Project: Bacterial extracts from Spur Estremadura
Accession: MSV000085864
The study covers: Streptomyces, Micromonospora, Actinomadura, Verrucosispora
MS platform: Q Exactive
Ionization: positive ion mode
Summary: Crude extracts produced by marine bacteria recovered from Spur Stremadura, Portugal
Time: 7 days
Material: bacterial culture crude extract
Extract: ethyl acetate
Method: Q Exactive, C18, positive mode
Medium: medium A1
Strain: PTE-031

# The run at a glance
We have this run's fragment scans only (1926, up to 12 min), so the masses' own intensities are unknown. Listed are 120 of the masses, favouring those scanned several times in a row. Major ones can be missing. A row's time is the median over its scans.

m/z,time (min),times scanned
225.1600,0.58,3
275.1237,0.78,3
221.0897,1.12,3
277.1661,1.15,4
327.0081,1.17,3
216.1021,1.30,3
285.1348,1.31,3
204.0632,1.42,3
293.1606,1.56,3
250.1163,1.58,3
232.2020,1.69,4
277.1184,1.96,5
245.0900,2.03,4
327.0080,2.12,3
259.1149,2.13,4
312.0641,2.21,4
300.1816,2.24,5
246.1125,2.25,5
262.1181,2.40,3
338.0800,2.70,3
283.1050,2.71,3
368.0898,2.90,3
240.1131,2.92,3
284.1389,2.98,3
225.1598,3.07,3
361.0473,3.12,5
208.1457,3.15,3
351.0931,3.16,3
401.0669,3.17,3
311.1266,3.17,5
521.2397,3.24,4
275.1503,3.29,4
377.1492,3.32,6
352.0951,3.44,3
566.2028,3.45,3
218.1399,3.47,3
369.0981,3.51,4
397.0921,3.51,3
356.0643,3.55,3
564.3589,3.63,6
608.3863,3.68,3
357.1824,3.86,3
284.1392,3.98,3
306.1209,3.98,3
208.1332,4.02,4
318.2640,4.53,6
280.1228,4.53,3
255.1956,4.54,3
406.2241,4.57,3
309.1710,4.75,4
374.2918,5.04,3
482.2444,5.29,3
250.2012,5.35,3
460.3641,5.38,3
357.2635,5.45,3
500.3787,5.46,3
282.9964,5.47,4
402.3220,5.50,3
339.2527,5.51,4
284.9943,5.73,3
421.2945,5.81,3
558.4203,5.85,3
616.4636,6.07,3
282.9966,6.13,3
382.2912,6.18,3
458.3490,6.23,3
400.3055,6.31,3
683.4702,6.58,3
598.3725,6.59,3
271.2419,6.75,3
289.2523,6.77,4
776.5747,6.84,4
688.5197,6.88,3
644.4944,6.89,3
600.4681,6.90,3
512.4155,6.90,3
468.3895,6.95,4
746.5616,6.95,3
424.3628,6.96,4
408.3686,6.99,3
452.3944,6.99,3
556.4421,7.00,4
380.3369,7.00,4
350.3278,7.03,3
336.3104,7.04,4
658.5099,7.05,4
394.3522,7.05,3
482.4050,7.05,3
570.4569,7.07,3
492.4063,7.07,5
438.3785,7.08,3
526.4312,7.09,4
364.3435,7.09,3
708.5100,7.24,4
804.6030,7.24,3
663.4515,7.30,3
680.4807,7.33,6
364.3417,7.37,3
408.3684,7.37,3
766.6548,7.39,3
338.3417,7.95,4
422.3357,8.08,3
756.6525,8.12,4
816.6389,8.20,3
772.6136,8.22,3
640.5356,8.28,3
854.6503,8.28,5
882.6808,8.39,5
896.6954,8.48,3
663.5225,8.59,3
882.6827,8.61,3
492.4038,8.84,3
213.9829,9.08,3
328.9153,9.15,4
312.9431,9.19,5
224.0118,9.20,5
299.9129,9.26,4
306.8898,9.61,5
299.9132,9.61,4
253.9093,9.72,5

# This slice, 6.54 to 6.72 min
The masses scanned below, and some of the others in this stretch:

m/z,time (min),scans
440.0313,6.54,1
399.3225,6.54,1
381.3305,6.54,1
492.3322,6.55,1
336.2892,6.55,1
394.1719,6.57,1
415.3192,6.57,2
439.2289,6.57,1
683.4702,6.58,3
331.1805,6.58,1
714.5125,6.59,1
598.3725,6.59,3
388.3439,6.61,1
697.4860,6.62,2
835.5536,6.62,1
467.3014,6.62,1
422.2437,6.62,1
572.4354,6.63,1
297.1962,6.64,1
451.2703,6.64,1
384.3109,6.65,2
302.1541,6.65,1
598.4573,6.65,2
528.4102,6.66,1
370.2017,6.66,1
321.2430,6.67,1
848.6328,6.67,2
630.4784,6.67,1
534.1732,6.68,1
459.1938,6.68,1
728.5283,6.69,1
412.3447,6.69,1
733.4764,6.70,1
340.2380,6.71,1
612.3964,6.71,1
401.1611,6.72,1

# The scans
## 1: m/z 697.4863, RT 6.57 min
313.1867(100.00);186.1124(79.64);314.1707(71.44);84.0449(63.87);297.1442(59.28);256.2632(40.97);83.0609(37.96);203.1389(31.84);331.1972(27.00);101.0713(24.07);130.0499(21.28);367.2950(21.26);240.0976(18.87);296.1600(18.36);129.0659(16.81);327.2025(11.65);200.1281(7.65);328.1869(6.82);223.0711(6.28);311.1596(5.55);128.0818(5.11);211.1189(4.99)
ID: Low-mass fragments fit 130.0499 C5H8NO3+, 129.0659 C5H9N2O2+, 101.0713 C4H9N2O+, 84.0449 C4H6NO+, 83.0609 C4H7N2+. Commonly read as 84.0449 (glutamate or glutamine fragment), though other structures fit. No confident formula. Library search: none.

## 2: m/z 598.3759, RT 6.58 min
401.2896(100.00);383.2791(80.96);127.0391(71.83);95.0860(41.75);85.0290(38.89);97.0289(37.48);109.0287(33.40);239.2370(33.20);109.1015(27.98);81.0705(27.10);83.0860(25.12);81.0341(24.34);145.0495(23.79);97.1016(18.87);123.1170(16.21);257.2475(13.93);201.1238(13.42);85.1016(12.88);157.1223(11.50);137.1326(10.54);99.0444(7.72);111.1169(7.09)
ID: Low-mass fragments fit 137.1326 C10H17+, 123.1170 C9H15+, 111.1169 C8H15+, 109.1015 C8H13+, 109.0287 C6H5O2+, 99.0444 C5H7O2+, 97.1016 C7H13+, 97.0289 C5H5O2+, 95.0860 C7H11+, 85.1016 C6H13+, 85.0290 C4H5O2+, 83.0860 C6H11+, 81.0705 C6H9+, 81.0341 C5H5O+. Tentative formulas, best first: C35H52NO7+ 0.20. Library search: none.

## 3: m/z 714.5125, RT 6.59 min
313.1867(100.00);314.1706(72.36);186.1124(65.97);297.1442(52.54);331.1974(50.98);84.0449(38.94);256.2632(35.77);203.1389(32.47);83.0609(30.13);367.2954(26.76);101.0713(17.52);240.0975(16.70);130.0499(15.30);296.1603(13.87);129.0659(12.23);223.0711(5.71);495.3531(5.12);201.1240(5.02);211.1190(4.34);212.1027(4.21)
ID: Low-mass fragments fit 130.0499 C5H8NO3+, 129.0659 C5H9N2O2+, 101.0713 C4H9N2O+, 84.0449 C4H6NO+, 83.0609 C4H7N2+. Commonly read as 84.0449 (glutamate or glutamine fragment), though other structures fit. No confident formula. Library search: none.

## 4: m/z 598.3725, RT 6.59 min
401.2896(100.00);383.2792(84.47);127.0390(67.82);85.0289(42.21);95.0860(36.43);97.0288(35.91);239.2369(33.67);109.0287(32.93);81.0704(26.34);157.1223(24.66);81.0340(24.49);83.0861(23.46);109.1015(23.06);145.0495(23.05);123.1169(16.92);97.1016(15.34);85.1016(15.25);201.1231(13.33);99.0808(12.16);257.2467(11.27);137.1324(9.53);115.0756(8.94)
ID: Low-mass fragments fit 137.1324 C10H17+, 123.1169 C9H15+, 109.1015 C8H13+, 99.0808 C6H11O+, 97.1016 C7H13+, 97.0288 C5H5O2+, 95.0860 C7H11+, 85.1016 C6H13+, 85.0289 C4H5O2+, 83.0861 C6H11+, 81.0704 C6H9+, 81.0340 C5H5O+. Tentative formulas, best first: C35H52NO7+ 0.16. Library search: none.

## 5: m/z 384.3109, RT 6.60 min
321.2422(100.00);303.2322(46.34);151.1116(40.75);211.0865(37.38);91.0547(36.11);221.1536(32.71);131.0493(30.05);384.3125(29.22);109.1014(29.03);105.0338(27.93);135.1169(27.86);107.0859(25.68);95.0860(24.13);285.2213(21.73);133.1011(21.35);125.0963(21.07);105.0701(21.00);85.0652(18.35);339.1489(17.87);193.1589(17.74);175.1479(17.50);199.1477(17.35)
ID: Best ion formula, uncertain: C22H42NO4+.
Fragment ions:
- 384.3125 C22H42NO4+ (precursor)
- 321.2422 C20H33O3+
- 303.2322 C20H31O2+
- 285.2213 C20H29O+
- 199.1477 C15H19+
- 193.1589 C13H21O+
- 175.1479 C13H19+
- 151.1116 C10H15O+
- 135.1169 C10H15+
- 133.1011 C10H13+
- 131.0493 C9H7O+
- 125.0963 C8H13O+
- 109.1014 C8H13+
- 107.0859 C8H11+
- 105.0701 C8H9+
- 105.0338 C7H5O+
- 95.0860 C7H11+
- 91.0547 C7H7+
- 85.0652 C5H9O+

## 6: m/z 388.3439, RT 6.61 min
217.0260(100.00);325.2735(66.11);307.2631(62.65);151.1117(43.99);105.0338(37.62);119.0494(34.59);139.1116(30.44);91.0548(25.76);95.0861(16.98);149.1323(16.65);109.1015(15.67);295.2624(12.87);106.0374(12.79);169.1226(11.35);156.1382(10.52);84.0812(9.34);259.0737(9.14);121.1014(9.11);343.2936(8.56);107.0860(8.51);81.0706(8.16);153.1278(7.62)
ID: Low-mass fragments fit 153.1278 C10H17O+, 149.1323 C11H17+, 121.1014 C9H13+, 109.1015 C8H13+, 107.0860 C8H11+, 95.0861 C7H11+, 91.0548 C7H7+, 84.0812 C5H10N+, 81.0706 C6H9+. Commonly read as 91.0548 (benzyl or tropylium), though other structures fit. No confident formula. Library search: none.

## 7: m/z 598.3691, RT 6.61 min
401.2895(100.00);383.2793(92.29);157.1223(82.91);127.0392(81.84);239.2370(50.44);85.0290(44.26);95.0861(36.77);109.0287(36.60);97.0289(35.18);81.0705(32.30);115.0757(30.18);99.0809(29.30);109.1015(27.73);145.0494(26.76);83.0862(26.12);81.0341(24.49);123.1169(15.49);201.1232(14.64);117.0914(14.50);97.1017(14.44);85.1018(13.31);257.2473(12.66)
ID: Low-mass fragments fit 123.1169 C9H15+, 117.0914 C6H13O2+, 109.1015 C8H13+, 109.0287 C6H5O2+, 99.0809 C6H11O+, 97.1017 C7H13+, 97.0289 C5H5O2+, 95.0861 C7H11+, 85.1018 C6H13+, 85.0290 C4H5O2+, 83.0862 C6H11+, 81.0705 C6H9+, 81.0341 C5H5O+. No confident formula. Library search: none.

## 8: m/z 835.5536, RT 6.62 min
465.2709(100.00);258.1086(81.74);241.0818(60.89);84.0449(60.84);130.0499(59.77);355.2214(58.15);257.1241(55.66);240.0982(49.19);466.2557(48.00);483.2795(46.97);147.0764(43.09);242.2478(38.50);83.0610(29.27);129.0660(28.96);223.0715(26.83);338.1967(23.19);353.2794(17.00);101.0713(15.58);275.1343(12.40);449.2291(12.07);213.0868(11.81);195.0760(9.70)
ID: Low-mass fragments fit 147.0764 C5H11N2O3+, 130.0499 C5H8NO3+, 101.0713 C4H9N2O+, 84.0449 C4H6NO+, 83.0610 C4H7N2+. Commonly read as 84.0449 (glutamate or glutamine fragment), though other structures fit. No confident formula. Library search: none.

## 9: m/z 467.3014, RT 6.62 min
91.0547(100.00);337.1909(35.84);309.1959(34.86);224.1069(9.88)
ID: Best ion formula, uncertain: C27H39N4O3+.
Fragment ions:
- 337.1909 C21H25N2O2+
- 309.1959 C20H25N2O+
- 224.1069 C15H14NO+
- 91.0547 C7H7+

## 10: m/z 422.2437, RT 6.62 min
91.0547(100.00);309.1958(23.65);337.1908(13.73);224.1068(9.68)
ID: Best ion formula, uncertain: C25H32N3O3+.
Fragment ions:
- 337.1908 C21H25N2O2+ (C4H7NO lost)
- 309.1958 C20H25N2O+
- 224.1068 C15H14NO+
- 91.0547 C7H7+

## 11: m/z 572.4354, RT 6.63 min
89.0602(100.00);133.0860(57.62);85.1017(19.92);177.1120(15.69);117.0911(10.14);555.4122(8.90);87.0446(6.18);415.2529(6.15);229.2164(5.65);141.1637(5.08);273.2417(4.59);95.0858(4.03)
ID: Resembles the [M+NH4]+ spectrum of Polidocanol (CCCCCCCCCCCCOCCOCCOCCOCCOCCOCCOCCOCCOCCO, m/z 600.4681); the precursor differs by -C2H4. Ion C28H62NO10+, neutral C28H58O10. Suggests C2H4 fewer (chain two carbons shorter). The link is tentative.
Fragment ions:
- 555.4122 C28H59O10+ (NH3 lost)
- 415.2529 C18H39O10+
- 273.2417 C16H33O3+
- 229.2164 C14H29O2+
- 177.1120 C8H17O4+
- 141.1637 C10H21+
- 133.0860 C6H13O3+
- 117.0911 C6H13O2+
- 89.0602 C4H9O2+
- 87.0446 C4H7O2+
- 85.1017 C6H13+

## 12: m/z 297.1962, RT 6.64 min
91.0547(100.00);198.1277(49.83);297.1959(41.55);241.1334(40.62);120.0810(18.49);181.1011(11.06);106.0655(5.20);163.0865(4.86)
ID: Ion formula C19H25N2O+; adduct and structure open. Class: Benzene and substituted derivatives.
Fragment ions:
- 297.1959 C19H25N2O+ (precursor)
- 241.1334 C15H17N2O+ (C4H8 lost)
- 198.1277 C14H16N+ (C5H9NO lost)
- 181.1011 C14H13+
- 163.0865 C9H11N2O+
- 120.0810 C8H10N+
- 106.0655 C7H8N+
- 91.0547 C7H7+

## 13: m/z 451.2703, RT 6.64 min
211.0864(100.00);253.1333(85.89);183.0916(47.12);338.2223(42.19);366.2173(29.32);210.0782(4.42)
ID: Ion formula C26H35N4O3+; adduct and structure open.
Fragment ions:
- 366.2173 C22H28N3O2+ (C4H7NO lost)
- 338.2223 C21H28N3O+
- 253.1333 C16H17N2O+
- 211.0864 C13H11N2O+
- 183.0916 C12H11N2+

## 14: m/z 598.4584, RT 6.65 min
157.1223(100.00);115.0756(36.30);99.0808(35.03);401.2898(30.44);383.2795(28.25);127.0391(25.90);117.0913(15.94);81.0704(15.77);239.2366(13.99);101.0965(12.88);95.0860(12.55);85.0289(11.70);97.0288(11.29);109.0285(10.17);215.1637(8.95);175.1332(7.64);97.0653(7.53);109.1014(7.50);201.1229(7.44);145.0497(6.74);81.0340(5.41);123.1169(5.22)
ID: Low-mass fragments fit 123.1169 C9H15+, 109.1014 C8H13+, 101.0965 C6H13O+, 99.0808 C6H11O+, 97.0653 C6H9O+, 97.0288 C5H5O2+, 95.0860 C7H11+, 85.0289 C4H5O2+, 81.0704 C6H9+, 81.0340 C5H5O+. Tentative formulas, best first: C36H60N3O4+ 0.13. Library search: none.

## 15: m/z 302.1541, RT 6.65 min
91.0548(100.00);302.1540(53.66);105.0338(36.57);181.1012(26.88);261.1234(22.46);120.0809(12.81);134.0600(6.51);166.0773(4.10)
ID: [M+H]+ of C21H19NO, probably N,N-dibenzylbenzamide, O=C(c1ccccc1)N(Cc1ccccc1)Cc1ccccc1. Class: Benzene and substituted derivatives.
Fragment ions:
- 302.1540 C21H20NO+ (precursor)
- 181.1012 C14H13+
- 134.0600 C8H8NO+
- 120.0809 C8H10N+
- 105.0338 C7H5O+ benzoyl
- 91.0548 C7H7+ benzyl/tropylium
Structure candidates for C21H19NO [M+H]+, most likely first:
- N,N-dibenzylbenzamide, O=C(c1ccccc1)N(Cc1ccccc1)Cc1ccccc1 0.72
- not listed 0.28

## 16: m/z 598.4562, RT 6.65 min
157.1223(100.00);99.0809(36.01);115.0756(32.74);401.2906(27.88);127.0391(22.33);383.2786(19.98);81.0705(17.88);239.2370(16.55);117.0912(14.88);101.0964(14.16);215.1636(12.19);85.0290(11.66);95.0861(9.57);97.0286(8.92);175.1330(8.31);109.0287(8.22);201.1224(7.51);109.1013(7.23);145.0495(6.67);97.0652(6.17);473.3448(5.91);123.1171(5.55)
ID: C30H64NO10+; most likely C30H60O10 as [M+NH4]+. No structure assigned. Class: Organooxygen compounds.
Fragment ions:
- 239.2370 C16H31O+
- 215.1636 C12H23O3+
- 175.1330 C9H19O3+
- 157.1223 C9H17O2+
- 145.0495 C6H9O4+
- 127.0391 C6H7O3+
- 123.1171 C9H15+
- 117.0912 C6H13O2+
- 115.0756 C6H11O2+
- 109.1013 C8H13+
- 109.0287 C6H5O2+
- 101.0964 C6H13O+
- 99.0809 C6H11O+
- 97.0652 C6H9O+
- 97.0286 C5H5O2+
- 95.0861 C7H11+
- 85.0290 C4H5O2+
- 81.0705 C6H9+
Structure candidates for C30H60O10 [M+NH4]+, most likely first:
- C=CCOCC(C)OCC(C)OCC(C)OCC(C)OCC(C)OCC(C)OCC(C)OCC(C)OCC(C)O (in silico) 0.16
- C=CCOC(C)COC(C)COC(C)COC(C)COC(C)COC(C)COC(C)COC(C)COC(C)CO (in silico) 0.04
- 1,5,9,13,17,21,25,29,33,37-decaoxacyclotetracontane, C1COCCCOCCCOCCCOCCCOCCCOCCCOCCCOCCCOCCCOC1 0.03
- not listed 0.77

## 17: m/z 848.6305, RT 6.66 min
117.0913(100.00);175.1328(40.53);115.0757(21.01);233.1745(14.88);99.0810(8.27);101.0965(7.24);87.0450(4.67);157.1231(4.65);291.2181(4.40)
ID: [M+NH4]+ of C42H86O15, probably CC(O)COC(C)COC(C)COC(C)COC(C)COC(C)COC(C)COC(C)COC(C)COC(C)COC(C)COC(C)COC(C)COC(C)CO. Class: Organooxygen compounds.
Fragment ions:
- 291.2181 C15H31O5+
- 233.1745 C12H25O4+
- 175.1328 C9H19O3+
- 157.1231 C9H17O2+
- 117.0913 C6H13O2+
- 115.0757 C6H11O2+
- 101.0965 C6H13O+
- 99.0810 C6H11O+
- 87.0450 C4H7O2+
Structure candidates for C42H86O15 [M+NH4]+, most likely first:
- CC(O)COC(C)COC(C)COC(C)COC(C)COC(C)COC(C)COC(C)COC(C)COC(C)COC(C)COC(C)COC(C)COC(C)CO 0.78
- not listed 0.22

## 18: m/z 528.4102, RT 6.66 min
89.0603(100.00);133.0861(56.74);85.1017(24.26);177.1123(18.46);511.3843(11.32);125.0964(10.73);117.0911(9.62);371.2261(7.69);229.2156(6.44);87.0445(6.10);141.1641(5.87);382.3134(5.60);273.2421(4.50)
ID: C26H58NO9+; most likely C26H54O9 as [M+NH4]+. No structure assigned. Class: Organooxygen compounds.
Fragment ions:
- 511.3843 C26H55O9+ (NH3 lost)
- 371.2261 C16H35O9+
- 273.2421 C16H33O3+
- 229.2156 C14H29O2+
- 177.1123 C8H17O4+
- 141.1641 C10H21+
- 133.0861 C6H13O3+
- 125.0964 C8H13O+
- 117.0911 C6H13O2+
- 89.0603 C4H9O2+
- 87.0445 C4H7O2+
- 85.1017 C6H13+
Structure candidates for C26H54O9 [M+NH4]+, most likely first:
- CCCCCCCCCCOCCOCCOCCOCCOCCOCCOCCOCCO 0.46
- CC(C)CCCCCCCOCCOCCOCCOCCOCCOCCOCCOCCO 0.05
- not listed 0.49

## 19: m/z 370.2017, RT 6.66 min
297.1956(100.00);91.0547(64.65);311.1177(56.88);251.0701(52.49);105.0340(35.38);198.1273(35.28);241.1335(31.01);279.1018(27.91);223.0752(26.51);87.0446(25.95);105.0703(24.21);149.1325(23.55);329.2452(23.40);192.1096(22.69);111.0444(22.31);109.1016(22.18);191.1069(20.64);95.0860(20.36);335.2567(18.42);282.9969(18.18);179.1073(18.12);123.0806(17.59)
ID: Best ion formula, uncertain: C22H28NO4+.
Fragment ions:
- 223.0752 C15H11O2+
- 198.1273 C14H16N+
- 191.1069 C12H15O2+
- 179.1073 C11H15O2+
- 149.1325 C11H17+
- 123.0806 C8H11O+
- 111.0444 C6H7O2+
- 109.1016 C8H13+
- 105.0703 C8H9+
- 105.0340 C7H5O+
- 95.0860 C7H11+
- 91.0547 C7H7+
- 87.0446 C4H7O2+

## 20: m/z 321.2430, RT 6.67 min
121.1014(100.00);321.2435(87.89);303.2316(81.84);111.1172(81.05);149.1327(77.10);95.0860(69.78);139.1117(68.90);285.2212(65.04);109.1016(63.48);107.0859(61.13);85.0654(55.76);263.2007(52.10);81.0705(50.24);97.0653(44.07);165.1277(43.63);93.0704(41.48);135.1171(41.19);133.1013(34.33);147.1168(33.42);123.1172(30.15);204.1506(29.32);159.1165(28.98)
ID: Ion formula C20H33O3+; adduct and structure open.
Fragment ions:
- 321.2435 C20H33O3+ (precursor)
- 303.2316 C20H31O2+ (H2O lost)
- 285.2212 C20H29O+ (2 H2O lost)
- 263.2007 C17H27O2+ (C3H6O lost)
- 204.1506 C14H20O+•
- 165.1277 C11H17O+
- 159.1165 C12H15+
- 149.1327 C11H17+
- 147.1168 C11H15+
- 139.1117 C9H15O+
- 135.1171 C10H15+
- 133.1013 C10H13+
- 123.1172 C9H15+
- 121.1014 C9H13+
- 111.1172 C8H15+
- 109.1016 C8H13+
- 107.0859 C8H11+
- 97.0653 C6H9O+
- 95.0860 C7H11+
- 93.0704 C7H9+
- 85.0654 C5H9O+
- 81.0705 C6H9+

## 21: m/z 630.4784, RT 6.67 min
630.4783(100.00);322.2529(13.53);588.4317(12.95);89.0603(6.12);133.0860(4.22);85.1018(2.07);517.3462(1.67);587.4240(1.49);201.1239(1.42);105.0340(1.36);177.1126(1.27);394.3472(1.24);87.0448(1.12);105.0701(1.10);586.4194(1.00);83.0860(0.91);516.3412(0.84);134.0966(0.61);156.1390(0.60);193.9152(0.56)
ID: Best ion formula, uncertain: C31H68NO11+.
Fragment ions:
- 630.4783 C31H68NO11+ (precursor)
- 586.4194 C28H60NO11+ (C3H8 lost)
- 516.3412 C23H50NO11+
- 322.2529 C23H32N+
- 177.1126 C8H17O4+
- 156.1390 C9H18NO+
- 133.0860 C6H13O3+
- 105.0701 C8H9+
- 105.0340 C7H5O+
- 89.0603 C4H9O2+
- 87.0448 C4H7O2+
- 85.1018 C6H13+
- 83.0860 C6H11+

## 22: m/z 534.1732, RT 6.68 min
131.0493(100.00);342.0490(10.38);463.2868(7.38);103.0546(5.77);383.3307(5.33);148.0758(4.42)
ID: Low-mass fragments fit 103.0546 C8H7+. Tentative formulas, best first: C27H29NNaO9+ 0.15. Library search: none.

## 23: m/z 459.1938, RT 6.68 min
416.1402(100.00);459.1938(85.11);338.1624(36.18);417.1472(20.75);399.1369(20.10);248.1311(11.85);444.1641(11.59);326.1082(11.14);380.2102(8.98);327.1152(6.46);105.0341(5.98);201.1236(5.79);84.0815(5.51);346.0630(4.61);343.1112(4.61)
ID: Neutral losses: C3H6 to 417.1472. Low-mass fragments fit 84.0815 C5H10N+. No confident formula. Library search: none.

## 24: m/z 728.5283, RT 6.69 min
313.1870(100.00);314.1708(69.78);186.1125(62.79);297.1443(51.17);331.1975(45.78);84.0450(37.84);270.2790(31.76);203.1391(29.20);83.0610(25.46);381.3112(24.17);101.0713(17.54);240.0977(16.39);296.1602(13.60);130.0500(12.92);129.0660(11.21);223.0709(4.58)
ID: Best ion formula, uncertain: C36H70N7O8+. Another ion of the same compound would help confirm this.
Fragment ions:
- 381.3112 C22H41N2O3+
- 331.1975 C14H27N4O5+
- 270.2790 C17H36NO+
- 223.0709 C10H11N2O4+
- 203.1391 C9H19N2O3+
- 186.1125 C9H16NO3+
- 130.0500 C5H8NO3+
- 129.0660 C5H9N2O2+
- 101.0713 C4H9N2O+
- 84.0450 C4H6NO+
- 83.0610 C4H7N2+

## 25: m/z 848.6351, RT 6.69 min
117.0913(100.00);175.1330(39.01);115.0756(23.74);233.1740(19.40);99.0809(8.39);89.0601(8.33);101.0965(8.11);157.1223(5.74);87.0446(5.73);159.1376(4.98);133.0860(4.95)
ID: [M+NH4]+ of C42H86O15, probably CC(O)COC(C)COC(C)COC(C)COC(C)COC(C)COC(C)COC(C)COC(C)COC(C)COC(C)COC(C)COC(C)COC(C)CO. Class: Organooxygen compounds.
Fragment ions:
- 233.1740 C12H25O4+
- 175.1330 C9H19O3+
- 159.1376 C9H19O2+
- 157.1223 C9H17O2+
- 133.0860 C6H13O3+
- 117.0913 C6H13O2+
- 115.0756 C6H11O2+
- 101.0965 C6H13O+
- 99.0809 C6H11O+
- 89.0601 C4H9O2+ (piece *COC(C)CO)
- 87.0446 C4H7O2+
Structure candidates for C42H86O15 [M+NH4]+, most likely first:
- CC(O)COC(C)COC(C)COC(C)COC(C)COC(C)COC(C)COC(C)COC(C)COC(C)COC(C)COC(C)COC(C)COC(C)CO 0.78
- not listed 0.22

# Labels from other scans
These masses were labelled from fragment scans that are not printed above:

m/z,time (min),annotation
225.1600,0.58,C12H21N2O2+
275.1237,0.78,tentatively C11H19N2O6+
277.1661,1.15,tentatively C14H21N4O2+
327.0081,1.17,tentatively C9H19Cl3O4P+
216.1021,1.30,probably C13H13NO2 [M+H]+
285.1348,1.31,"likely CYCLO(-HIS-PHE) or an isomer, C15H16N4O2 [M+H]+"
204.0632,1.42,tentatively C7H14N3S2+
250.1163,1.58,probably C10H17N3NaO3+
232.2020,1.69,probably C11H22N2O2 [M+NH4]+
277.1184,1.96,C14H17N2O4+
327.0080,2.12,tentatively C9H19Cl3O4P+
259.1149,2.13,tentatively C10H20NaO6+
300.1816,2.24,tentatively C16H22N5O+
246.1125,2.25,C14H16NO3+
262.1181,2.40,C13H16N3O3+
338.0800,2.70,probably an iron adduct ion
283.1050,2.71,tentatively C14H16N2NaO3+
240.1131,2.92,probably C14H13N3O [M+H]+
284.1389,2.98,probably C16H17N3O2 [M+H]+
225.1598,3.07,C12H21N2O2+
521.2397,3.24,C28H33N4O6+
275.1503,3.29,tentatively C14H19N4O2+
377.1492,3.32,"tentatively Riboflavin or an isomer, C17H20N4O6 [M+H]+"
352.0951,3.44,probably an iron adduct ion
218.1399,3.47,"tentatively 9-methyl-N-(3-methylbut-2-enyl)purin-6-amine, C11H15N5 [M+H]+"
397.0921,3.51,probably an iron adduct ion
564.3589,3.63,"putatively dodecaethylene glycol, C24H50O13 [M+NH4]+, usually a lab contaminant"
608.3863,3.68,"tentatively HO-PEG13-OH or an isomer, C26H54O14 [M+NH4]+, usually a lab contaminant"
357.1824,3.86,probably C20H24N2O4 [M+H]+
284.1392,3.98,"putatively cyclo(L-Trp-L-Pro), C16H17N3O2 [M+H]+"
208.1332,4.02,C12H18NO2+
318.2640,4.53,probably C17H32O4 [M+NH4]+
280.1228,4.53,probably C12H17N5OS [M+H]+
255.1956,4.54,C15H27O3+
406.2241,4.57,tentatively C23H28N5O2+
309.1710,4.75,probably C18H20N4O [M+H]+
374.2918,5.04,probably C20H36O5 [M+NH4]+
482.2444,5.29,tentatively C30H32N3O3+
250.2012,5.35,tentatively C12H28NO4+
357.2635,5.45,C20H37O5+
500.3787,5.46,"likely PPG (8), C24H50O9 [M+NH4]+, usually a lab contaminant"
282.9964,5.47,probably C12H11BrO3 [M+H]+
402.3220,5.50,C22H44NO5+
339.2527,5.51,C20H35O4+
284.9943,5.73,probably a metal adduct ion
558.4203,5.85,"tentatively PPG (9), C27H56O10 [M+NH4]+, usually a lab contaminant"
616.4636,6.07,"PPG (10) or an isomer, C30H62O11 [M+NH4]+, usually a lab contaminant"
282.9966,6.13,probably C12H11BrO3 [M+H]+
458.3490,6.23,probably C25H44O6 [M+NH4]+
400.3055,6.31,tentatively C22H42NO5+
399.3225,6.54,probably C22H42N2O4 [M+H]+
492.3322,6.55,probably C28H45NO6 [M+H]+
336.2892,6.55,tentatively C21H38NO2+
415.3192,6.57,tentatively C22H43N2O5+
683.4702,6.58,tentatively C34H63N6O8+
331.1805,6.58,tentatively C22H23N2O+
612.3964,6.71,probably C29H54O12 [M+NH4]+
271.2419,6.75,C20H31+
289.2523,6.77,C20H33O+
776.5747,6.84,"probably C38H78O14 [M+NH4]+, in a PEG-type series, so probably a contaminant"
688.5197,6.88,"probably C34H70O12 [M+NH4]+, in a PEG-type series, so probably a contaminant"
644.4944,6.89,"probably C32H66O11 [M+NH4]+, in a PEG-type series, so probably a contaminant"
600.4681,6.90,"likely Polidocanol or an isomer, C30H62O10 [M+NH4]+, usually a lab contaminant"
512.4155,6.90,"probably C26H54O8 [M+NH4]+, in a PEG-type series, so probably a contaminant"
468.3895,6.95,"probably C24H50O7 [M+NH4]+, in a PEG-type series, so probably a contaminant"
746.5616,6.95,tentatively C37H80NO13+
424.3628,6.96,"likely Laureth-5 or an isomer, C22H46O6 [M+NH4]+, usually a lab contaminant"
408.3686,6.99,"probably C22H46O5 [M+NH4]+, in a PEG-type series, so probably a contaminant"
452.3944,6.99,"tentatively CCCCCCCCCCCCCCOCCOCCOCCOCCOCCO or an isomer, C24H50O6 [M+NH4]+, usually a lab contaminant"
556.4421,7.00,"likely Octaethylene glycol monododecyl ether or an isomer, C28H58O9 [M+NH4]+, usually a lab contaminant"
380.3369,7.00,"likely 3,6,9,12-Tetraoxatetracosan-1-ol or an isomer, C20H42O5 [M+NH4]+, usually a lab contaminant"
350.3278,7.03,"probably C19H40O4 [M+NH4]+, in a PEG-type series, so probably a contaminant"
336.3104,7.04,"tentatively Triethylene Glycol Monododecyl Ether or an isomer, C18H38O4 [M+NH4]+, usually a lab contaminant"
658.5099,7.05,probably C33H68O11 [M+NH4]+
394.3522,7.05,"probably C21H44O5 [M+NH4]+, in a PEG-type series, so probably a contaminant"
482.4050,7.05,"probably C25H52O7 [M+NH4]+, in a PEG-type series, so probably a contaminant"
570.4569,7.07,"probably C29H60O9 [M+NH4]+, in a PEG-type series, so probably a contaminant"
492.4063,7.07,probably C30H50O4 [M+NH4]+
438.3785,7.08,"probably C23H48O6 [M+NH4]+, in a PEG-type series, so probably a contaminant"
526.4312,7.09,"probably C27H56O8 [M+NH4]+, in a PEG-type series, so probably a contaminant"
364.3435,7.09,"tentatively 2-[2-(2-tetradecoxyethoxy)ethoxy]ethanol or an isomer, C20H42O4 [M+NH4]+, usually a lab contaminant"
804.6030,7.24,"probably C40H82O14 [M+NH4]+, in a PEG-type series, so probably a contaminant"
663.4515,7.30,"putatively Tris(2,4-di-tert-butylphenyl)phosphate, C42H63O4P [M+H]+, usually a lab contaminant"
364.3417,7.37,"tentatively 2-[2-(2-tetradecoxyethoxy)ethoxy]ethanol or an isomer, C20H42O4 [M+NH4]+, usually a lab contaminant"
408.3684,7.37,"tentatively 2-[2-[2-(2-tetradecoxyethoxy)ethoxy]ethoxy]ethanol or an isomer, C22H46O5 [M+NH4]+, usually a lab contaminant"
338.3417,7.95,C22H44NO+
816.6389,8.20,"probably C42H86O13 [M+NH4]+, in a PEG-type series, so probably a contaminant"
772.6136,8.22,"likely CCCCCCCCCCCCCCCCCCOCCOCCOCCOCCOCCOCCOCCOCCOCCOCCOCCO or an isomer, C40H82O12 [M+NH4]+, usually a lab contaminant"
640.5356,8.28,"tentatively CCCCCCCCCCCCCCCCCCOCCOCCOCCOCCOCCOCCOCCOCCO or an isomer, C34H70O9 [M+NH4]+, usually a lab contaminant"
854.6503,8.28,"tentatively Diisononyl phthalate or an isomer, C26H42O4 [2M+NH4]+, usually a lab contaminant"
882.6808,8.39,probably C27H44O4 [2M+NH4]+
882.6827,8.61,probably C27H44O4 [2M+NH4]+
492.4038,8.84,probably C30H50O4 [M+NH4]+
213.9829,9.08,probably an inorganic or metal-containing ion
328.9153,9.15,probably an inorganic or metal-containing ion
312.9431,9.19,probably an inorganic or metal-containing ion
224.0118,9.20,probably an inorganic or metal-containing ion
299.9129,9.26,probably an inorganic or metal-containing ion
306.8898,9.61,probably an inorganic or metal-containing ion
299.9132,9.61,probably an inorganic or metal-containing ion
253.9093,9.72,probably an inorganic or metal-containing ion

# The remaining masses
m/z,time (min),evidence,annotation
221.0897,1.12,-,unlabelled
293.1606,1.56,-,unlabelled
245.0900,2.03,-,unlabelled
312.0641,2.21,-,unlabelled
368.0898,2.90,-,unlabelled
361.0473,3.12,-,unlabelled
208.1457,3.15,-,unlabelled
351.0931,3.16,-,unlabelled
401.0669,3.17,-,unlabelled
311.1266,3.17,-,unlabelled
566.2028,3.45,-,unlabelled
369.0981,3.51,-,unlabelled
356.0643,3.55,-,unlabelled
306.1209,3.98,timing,probably [M+Na]+ of the molecule that gives 284.1392 (putatively cyclo(L-Trp-L-Pro))
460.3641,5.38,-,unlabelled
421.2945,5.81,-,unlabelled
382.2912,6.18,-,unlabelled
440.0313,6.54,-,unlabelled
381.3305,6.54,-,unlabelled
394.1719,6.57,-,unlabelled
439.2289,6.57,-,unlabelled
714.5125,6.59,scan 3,unlabelled
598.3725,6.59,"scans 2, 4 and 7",unlabelled
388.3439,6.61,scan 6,unlabelled
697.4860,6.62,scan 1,unlabelled
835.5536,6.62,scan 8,unlabelled
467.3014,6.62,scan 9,tentatively C27H39N4O3+
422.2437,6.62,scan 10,tentatively C25H32N3O3+
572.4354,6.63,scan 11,probably C28H58O10 [M+NH4]+
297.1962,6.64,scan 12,C19H25N2O+
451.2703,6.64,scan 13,C26H35N4O3+
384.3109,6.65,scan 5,tentatively C22H42NO4+
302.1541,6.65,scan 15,"likely N,N-dibenzylbenzamide, C21H19NO [M+H]+, usually a lab contaminant"
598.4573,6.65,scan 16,probably C30H60O10 [M+NH4]+
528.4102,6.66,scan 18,probably C26H54O9 [M+NH4]+
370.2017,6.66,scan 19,tentatively C22H28NO4+
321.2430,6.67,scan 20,C20H33O3+
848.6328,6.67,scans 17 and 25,"likely CC(O)COC(C)COC(C)COC(C)COC(C)COC(C)COC(C)COC(C)COC(C)COC(C)COC(C)COC(C)COC(C)COC(C)CO, C42H86O15 [M+NH4]+, usually a lab contaminant"
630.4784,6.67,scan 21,tentatively C31H68NO11+
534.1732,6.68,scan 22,unlabelled
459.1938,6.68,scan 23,unlabelled
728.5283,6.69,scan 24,tentatively C36H70N7O8+
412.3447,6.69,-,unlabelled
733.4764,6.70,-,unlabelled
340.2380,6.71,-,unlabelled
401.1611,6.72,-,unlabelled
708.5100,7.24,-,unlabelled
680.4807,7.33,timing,"probably [M+NH4]+ of the molecule that gives 663.4515 (putatively Tris(2,4-di-tert-butylphenyl)phosphate), usually a lab contaminant"
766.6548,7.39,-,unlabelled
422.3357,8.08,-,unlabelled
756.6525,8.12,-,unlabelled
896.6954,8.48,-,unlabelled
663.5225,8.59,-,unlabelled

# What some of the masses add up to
- At 3.98 min, 2 masses probably come from one molecule, putatively cyclo(L-Trp-L-Pro) (C16H17N3O2): 284.1392 [M+H]+ and 306.1209 [M+Na]+.
- At 7.30 min, 2 masses probably come from one molecule, putatively Tris(2,4-di-tert-butylphenyl)phosphate (C42H63O4P), usually a lab contaminant: 663.4515 [M+H]+ and 680.4807 [M+NH4]+.